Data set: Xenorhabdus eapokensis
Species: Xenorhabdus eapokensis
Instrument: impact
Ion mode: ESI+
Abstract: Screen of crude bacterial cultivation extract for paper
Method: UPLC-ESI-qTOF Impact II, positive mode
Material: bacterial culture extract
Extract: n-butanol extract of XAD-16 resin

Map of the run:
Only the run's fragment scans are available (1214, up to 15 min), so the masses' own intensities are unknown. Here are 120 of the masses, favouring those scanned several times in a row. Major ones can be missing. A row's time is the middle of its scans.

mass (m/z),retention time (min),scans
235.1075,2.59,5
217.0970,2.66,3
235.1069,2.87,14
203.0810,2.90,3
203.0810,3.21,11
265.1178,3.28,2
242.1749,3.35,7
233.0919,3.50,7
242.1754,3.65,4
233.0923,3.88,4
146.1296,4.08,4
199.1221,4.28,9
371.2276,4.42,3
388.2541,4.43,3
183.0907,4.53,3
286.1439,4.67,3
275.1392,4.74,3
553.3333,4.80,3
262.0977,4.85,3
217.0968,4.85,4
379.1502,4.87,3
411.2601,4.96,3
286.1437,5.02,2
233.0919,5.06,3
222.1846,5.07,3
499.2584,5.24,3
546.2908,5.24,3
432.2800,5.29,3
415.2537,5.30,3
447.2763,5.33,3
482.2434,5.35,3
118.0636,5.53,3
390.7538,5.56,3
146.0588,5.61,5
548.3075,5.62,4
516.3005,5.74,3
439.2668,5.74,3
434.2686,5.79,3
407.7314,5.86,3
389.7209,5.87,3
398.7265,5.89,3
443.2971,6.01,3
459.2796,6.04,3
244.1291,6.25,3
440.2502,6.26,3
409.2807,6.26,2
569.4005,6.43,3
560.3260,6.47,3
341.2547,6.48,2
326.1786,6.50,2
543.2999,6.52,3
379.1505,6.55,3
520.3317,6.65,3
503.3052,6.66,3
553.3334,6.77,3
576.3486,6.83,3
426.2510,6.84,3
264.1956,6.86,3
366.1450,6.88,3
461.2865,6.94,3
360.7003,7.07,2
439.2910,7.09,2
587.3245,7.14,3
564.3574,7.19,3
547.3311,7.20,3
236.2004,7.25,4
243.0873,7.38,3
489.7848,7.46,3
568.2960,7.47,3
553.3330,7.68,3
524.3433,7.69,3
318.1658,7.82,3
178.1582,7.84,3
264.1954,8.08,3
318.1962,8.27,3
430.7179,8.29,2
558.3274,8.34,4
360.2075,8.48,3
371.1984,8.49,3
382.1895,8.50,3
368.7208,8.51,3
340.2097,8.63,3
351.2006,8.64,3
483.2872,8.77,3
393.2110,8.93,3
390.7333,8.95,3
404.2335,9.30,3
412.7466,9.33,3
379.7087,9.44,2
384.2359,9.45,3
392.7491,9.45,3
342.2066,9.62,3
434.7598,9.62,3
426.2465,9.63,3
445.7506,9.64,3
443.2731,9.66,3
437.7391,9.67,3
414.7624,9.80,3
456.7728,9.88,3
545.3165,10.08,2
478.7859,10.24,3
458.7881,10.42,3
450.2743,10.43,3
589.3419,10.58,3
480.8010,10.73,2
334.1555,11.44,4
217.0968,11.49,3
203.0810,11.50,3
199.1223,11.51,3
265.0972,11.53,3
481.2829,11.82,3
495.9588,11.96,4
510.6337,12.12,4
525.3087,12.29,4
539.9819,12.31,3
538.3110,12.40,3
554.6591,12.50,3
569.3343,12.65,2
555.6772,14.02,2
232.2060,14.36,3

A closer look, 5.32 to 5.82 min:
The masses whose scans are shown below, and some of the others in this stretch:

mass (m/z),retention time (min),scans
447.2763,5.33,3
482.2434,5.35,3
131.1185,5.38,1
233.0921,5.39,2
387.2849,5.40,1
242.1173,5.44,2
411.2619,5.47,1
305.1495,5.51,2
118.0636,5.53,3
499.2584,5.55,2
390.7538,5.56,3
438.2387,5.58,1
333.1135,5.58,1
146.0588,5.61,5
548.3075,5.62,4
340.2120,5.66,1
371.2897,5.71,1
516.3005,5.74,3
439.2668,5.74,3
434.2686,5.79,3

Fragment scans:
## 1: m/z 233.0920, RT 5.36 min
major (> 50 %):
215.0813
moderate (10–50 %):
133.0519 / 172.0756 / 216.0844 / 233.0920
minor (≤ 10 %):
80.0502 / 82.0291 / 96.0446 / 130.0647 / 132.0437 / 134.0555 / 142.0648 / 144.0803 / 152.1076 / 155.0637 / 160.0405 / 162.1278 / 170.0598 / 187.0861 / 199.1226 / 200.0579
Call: C12H13N2O3+; most likely C12H12N2O3 as [M+H]+. No structure assigned. Estimated probability 0.91.
Annotated peaks:
80.0502 C5H6N+ (C7H7NO3 lost)
82.0291 C4H4NO+ (C8H9NO2 lost)
130.0647 C9H8N+ (C3H5NO3 lost)
132.0437 C8H6NO+ (C4H7NO2 lost)
170.0598 C11H8NO+ (CH5NO2 lost)
172.0756 C11H10NO+ (CH3NO2 lost)
215.0813 C12H11N2O2+ (H2O lost)
233.0920 C12H13N2O3+ precursor

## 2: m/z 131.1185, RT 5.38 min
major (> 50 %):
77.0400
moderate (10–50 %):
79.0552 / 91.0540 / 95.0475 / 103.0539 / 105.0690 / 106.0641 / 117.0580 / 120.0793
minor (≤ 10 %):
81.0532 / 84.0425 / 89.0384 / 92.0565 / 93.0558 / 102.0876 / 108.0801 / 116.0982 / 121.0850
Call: No formula scored well. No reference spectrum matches.

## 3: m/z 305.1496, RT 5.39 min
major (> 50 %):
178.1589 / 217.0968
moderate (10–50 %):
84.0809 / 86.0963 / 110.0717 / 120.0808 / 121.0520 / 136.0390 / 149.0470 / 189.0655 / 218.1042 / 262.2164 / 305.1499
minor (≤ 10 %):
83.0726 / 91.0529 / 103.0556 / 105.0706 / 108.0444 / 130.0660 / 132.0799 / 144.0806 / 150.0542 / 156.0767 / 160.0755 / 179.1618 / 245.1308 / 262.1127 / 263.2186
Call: Reads as calcium adduct ion (CaC13H26N2O2Na+). Estimated probability 0.52.

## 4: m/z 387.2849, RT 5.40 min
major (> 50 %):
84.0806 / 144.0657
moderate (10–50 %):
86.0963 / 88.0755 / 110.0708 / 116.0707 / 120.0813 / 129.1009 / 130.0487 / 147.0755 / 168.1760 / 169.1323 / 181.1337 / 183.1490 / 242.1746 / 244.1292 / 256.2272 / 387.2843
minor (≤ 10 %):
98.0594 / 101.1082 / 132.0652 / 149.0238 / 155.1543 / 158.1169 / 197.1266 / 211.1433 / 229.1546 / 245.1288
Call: Ranked ion formulas (unconfirmed): C20H39N2O5+ 0.51. If right, neutral C20H38N2O5, [M+H]+. If C20H39N2O5+: assigned product ions: 256.2272 C15H30NO2+, 242.1746 C13H24NO3+, 229.1546 C11H21N2O3+, 211.1433 C11H19N2O2+, 197.1266 C10H17N2O2+, 183.1490 C10H19N2O+, 181.1337 C10H17N2O+, 169.1323 C9H17N2O+, 168.1760 C11H22N+, 158.1169 C8H16NO2+, 155.1543 C9H19N2+, 149.0238 C8H5O3+, 147.0755 C5H11N2O3+, 132.0652 C5H10NO3+, 130.0487 C5H8NO3+, 129.1009 C6H13N2O+, 120.0813 C8H10N+, 116.0707 C5H10NO2+, 101.1082 C5H13N2+, 98.0594 C5H8NO+, 88.0755 C4H10NO+, 86.0963 C5H12N+, 84.0806 C5H10N+. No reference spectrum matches.

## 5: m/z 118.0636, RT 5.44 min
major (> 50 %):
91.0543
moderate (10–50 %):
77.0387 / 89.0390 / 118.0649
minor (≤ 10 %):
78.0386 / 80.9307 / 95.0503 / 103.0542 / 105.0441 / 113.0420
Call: Composition C8H8N+; not identified further. Estimated probability 1.00.
Annotated peaks:
77.0387 C6H5+ (C2H3N lost)
89.0390 C7H5+ (CH3N lost)
91.0543 C7H7+ (HCN lost)
118.0649 C8H8N+ precursor

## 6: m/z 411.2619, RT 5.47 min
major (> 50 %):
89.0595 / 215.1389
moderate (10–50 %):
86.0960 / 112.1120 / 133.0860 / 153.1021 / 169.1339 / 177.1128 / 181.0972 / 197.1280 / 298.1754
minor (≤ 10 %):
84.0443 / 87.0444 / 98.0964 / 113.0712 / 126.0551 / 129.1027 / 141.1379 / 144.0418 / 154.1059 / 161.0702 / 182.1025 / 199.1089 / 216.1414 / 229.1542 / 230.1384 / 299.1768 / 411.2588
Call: Small ions: 141.1379 C8H17N2+, 112.1120 C7H14N+, 98.0964 C6H12N+, 89.0595 C4H9O2+, 87.0444 C4H7O2+, 86.0960 C5H12N+. No formula scored well. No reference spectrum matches.

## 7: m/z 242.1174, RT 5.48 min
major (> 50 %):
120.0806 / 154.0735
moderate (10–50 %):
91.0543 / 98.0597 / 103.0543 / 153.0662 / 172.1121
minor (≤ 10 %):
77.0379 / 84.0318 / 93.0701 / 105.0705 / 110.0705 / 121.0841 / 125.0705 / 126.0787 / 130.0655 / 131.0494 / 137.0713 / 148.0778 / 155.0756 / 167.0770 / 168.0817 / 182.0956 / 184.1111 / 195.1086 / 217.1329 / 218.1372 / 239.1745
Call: Small ions: 103.0543 C8H7+, 91.0543 C7H7+. No formula scored well. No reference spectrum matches.

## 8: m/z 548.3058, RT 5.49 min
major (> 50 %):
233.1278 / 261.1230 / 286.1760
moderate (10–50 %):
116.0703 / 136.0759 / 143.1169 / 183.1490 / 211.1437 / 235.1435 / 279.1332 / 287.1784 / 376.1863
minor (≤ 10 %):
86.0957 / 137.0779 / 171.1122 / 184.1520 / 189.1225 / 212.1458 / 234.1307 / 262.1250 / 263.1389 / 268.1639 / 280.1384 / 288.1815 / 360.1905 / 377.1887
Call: C27H42N5O7+; most likely C27H41N5O7 as [M+H]+. No structure assigned. Estimated probability 0.98.
Ranked candidates for C27H41N5O7 [M+H]+:
CC(C)CC(NC(=O)C1CCCN1C(=O)C(Cc1ccc(O)cc1)NC(=O)C(N)C(C)C)C(=O)NCC(=O)O (in silico) 0.07
CC(C)CC(NC(=O)C1CCCN1C(=O)C(NC(=O)C(N)Cc1ccc(O)cc1)C(C)C)C(=O)NCC(=O)O (in silico) 0.03
other 0.90
Annotated peaks:
86.0957 C5H12N+
116.0703 C5H10NO2+
136.0759 C8H10NO+
143.1169 C7H15N2O+
183.1490 C10H19N2O+
189.1225 C8H17N2O3+
211.1437 C11H19N2O2+
233.1278 C13H17N2O2+
235.1435 C13H19N2O2+
261.1230 C14H17N2O3+
263.1389 C14H19N2O3+
279.1332 C14H19N2O4+
286.1760 C13H24N3O4+
376.1863 C19H26N3O5+ (C8H16N2O2 lost)

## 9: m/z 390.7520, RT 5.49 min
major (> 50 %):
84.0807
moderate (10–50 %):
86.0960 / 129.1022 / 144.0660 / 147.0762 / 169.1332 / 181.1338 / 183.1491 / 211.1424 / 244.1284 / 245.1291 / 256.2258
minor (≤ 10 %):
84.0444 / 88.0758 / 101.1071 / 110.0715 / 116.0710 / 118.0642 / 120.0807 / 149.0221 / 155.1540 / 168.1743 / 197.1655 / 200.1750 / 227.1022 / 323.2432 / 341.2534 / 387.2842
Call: Small ions: 168.1743 C11H22N+, 155.1540 C9H19N2+, 116.0710 C5H10NO2+, 101.1071 C5H13N2+, 88.0758 C4H10NO+, 86.0960 C5H12N+, 84.0807 C5H10N+, 84.0444 C4H6NO+. No formula scored well. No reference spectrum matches.

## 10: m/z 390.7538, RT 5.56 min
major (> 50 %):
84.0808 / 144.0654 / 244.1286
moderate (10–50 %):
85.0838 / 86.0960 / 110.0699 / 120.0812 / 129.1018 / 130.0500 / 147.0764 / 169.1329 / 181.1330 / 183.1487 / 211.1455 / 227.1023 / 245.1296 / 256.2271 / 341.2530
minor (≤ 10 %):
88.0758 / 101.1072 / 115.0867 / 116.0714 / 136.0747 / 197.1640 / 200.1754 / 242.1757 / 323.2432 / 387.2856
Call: Small ions: 120.0812 C8H10N+, 116.0714 C5H10NO2+, 115.0867 C5H11N2O+, 101.1072 C5H13N2+, 88.0758 C4H10NO+, 86.0960 C5H12N+, 84.0808 C5H10N+. No formula scored well. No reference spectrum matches.

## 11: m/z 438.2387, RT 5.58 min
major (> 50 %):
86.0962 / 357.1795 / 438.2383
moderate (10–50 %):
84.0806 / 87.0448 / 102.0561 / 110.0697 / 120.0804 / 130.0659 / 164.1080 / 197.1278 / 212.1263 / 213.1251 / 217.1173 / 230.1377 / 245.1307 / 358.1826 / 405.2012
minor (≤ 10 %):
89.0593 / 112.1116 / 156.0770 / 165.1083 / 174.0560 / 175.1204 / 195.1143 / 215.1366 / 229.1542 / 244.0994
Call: Small ions: 130.0659 C9H8N+, 112.1116 C7H14N+, 102.0561 C4H8NO2+, 89.0593 C4H9O2+, 87.0448 C4H7O2+, 86.0962 C5H12N+, 84.0806 C5H10N+. Ranked ion formulas (unconfirmed): C25H32N3O4+ 0.17. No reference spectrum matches.

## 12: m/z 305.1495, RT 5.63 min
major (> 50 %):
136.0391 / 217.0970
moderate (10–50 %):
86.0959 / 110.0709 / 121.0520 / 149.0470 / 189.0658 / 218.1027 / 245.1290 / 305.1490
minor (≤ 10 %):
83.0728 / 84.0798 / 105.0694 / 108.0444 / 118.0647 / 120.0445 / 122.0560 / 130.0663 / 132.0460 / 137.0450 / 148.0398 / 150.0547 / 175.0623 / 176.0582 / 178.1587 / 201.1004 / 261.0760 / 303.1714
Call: Reads as calcium adduct ion (CaC13H26N2O2Na+). Estimated probability 0.52.

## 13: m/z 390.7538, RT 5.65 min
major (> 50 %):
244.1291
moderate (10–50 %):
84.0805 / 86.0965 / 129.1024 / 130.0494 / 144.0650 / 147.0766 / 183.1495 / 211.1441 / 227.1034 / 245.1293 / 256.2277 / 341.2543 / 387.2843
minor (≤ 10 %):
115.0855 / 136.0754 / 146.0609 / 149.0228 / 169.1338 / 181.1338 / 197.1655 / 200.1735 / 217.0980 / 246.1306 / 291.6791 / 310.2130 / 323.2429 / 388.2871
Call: Small ions: 115.0855 C5H11N2O+, 86.0965 C5H12N+, 84.0805 C5H10N+. No formula scored well. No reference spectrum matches.

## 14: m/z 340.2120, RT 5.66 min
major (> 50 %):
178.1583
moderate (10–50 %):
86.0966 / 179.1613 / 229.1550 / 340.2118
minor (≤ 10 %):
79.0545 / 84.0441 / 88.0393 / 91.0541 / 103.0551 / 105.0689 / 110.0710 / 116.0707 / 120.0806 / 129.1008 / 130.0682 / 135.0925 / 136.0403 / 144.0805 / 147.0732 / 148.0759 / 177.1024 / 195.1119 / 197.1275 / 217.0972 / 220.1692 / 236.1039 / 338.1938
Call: Mass differences fit C6H10O5 to 178.1583. Small ions: 86.0966 C5H12N+. No formula scored well. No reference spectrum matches.

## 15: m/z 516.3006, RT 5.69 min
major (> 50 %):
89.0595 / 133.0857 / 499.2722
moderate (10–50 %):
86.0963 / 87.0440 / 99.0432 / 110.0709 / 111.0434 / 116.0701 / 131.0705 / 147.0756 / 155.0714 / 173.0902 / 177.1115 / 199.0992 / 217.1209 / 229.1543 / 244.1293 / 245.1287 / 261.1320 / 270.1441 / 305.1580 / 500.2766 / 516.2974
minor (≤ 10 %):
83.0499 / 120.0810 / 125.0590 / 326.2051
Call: C22H46NO12+; most likely C22H42O12 as [M+NH4]+. No structure assigned. This scan alone may not settle the call. Estimated probability 0.93.
Ranked candidates for C22H42O12 [M+NH4]+:
OCCOCCOCCOCCOC1COC2C(OCCOCCOCCOCCO)COC12 0.24
other 0.76
Annotated peaks:
83.0499 C5H7O+
87.0440 C4H7O2+
89.0595 C4H9O2+
99.0432 C5H7O2+
111.0434 C6H7O2+
125.0590 C7H9O2+
155.0714 C8H11O3+
217.1209 C14H17O2+
261.1320 C12H21O6+
499.2722 C22H43O12+ (NH3 lost)
516.2974 C22H46NO12+ precursor

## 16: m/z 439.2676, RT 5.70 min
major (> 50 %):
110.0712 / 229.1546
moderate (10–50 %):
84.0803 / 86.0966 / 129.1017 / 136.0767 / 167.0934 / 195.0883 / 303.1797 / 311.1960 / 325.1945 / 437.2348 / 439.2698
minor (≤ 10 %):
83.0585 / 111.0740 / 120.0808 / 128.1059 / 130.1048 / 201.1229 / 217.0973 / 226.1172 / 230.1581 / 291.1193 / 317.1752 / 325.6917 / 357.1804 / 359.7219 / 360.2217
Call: Small ions: 120.0808 C8H10N+, 86.0966 C5H12N+, 84.0803 C5H10N+. No formula scored well. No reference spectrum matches.

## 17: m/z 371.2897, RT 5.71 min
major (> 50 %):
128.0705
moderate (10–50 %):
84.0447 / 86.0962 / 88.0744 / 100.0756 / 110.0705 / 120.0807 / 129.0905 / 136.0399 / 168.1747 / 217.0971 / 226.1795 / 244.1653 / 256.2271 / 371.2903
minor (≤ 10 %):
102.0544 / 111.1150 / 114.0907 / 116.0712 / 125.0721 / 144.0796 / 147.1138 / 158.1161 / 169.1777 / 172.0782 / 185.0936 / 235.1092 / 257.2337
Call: Ranked ion formulas (unconfirmed): C20H39N2O4+ 0.51. If right, neutral C20H38N2O4, [M+H]+. If C20H39N2O4+: peaks explained: 256.2271 C15H30NO2+, 226.1795 C13H24NO2+, 185.0936 C8H13N2O3+, 168.1747 C11H22N+, 158.1161 C8H16NO2+, 147.1138 C6H15N2O2+, 136.0399 C7H6NO2+, 129.0905 C7H13O2+, 128.0705 C6H10NO2+, 125.0721 C6H9N2O+, 120.0807 C8H10N+, 116.0712 C5H10NO2+, 114.0907 C6H12NO+, 102.0544 C4H8NO2+, 100.0756 C5H10NO+, 88.0744 C4H10NO+, 86.0962 C5H12N+, 84.0447 C4H6NO+. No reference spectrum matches.

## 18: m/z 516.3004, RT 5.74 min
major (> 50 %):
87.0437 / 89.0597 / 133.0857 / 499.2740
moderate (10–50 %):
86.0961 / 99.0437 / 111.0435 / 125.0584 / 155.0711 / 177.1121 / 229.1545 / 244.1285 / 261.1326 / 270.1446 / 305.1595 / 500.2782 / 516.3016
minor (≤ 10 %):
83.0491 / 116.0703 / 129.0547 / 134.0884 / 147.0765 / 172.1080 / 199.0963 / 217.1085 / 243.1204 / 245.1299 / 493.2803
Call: Ion formula probably C22H46NO12+. Estimated probability 0.69.
Ranked candidates for C22H42O12 [M+NH4]+:
OCCOCCOCCOCCOC1COC2C(OCCOCCOCCOCCO)COC12 0.28
O=C(CCCCC(=O)OCCOCCOCCOCCO)OCCOCCOCCOCCO 0.06
OCCOCCOCCOCCOCCOC1COC2C(OCCOCCOCCO)COC12 (in silico) 0.03
other 0.63
Annotated peaks:
83.0491 C5H7O+
87.0437 C4H7O2+
89.0597 C4H9O2+
99.0437 C5H7O2+
111.0435 C6H7O2+
125.0584 C7H9O2+
129.0547 C6H9O3+
155.0711 C8H11O3+
199.0963 C10H15O4+
217.1085 C10H17O5+
243.1204 C12H19O5+
261.1326 C12H21O6+
499.2740 C22H43O12+ (NH3 lost)
516.3016 C22H46NO12+ precursor

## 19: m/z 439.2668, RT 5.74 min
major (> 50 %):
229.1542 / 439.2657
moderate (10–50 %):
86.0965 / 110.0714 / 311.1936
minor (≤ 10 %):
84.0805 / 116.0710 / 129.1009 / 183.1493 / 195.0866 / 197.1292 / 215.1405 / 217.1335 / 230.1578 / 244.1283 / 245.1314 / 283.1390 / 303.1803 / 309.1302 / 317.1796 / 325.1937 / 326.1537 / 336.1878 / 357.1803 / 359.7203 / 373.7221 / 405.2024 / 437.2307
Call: Small ions: 86.0965 C5H12N+, 84.0805 C5H10N+. No formula scored well. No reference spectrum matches.

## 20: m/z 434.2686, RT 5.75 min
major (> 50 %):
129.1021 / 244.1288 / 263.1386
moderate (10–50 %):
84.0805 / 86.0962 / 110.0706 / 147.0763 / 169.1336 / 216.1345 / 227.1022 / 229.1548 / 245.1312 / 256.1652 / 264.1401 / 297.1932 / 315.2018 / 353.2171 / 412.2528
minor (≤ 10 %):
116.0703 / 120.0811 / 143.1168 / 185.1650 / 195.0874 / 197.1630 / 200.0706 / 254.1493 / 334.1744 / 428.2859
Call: Small ions: 120.0811 C8H10N+, 116.0703 C5H10NO2+, 86.0962 C5H12N+, 84.0805 C5H10N+. No formula scored well. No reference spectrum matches.

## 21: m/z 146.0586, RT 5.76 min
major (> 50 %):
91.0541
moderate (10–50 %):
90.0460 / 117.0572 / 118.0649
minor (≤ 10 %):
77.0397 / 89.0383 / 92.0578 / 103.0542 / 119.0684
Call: Composition C9H8NO+; not identified further. Estimated probability 1.00.
Annotated peaks:
77.0397 C6H5+ (C3H3NO lost)
89.0383 C7H5+ (C2H3NO lost)
91.0541 C7H7+ (C2HNO lost)
118.0649 C8H8N+ (CO lost)

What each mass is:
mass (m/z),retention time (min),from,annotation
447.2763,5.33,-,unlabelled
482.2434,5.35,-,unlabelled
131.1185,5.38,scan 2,unlabelled
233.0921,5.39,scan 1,probably C12H12N2O3 [M+H]+
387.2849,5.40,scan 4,unlabelled
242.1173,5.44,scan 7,unlabelled
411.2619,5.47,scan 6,unlabelled
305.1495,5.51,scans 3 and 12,probably a calcium adduct ion
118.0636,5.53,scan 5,C8H8N+
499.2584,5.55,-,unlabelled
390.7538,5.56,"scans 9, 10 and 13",unlabelled
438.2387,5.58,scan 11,unlabelled
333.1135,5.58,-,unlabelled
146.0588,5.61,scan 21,C9H8NO+
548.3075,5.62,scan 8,probably C27H41N5O7 [M+H]+
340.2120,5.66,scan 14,unlabelled
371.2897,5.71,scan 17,unlabelled
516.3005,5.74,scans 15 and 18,probably C22H42O12 [M+NH4]+
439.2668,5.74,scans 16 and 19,unlabelled
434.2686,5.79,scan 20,unlabelled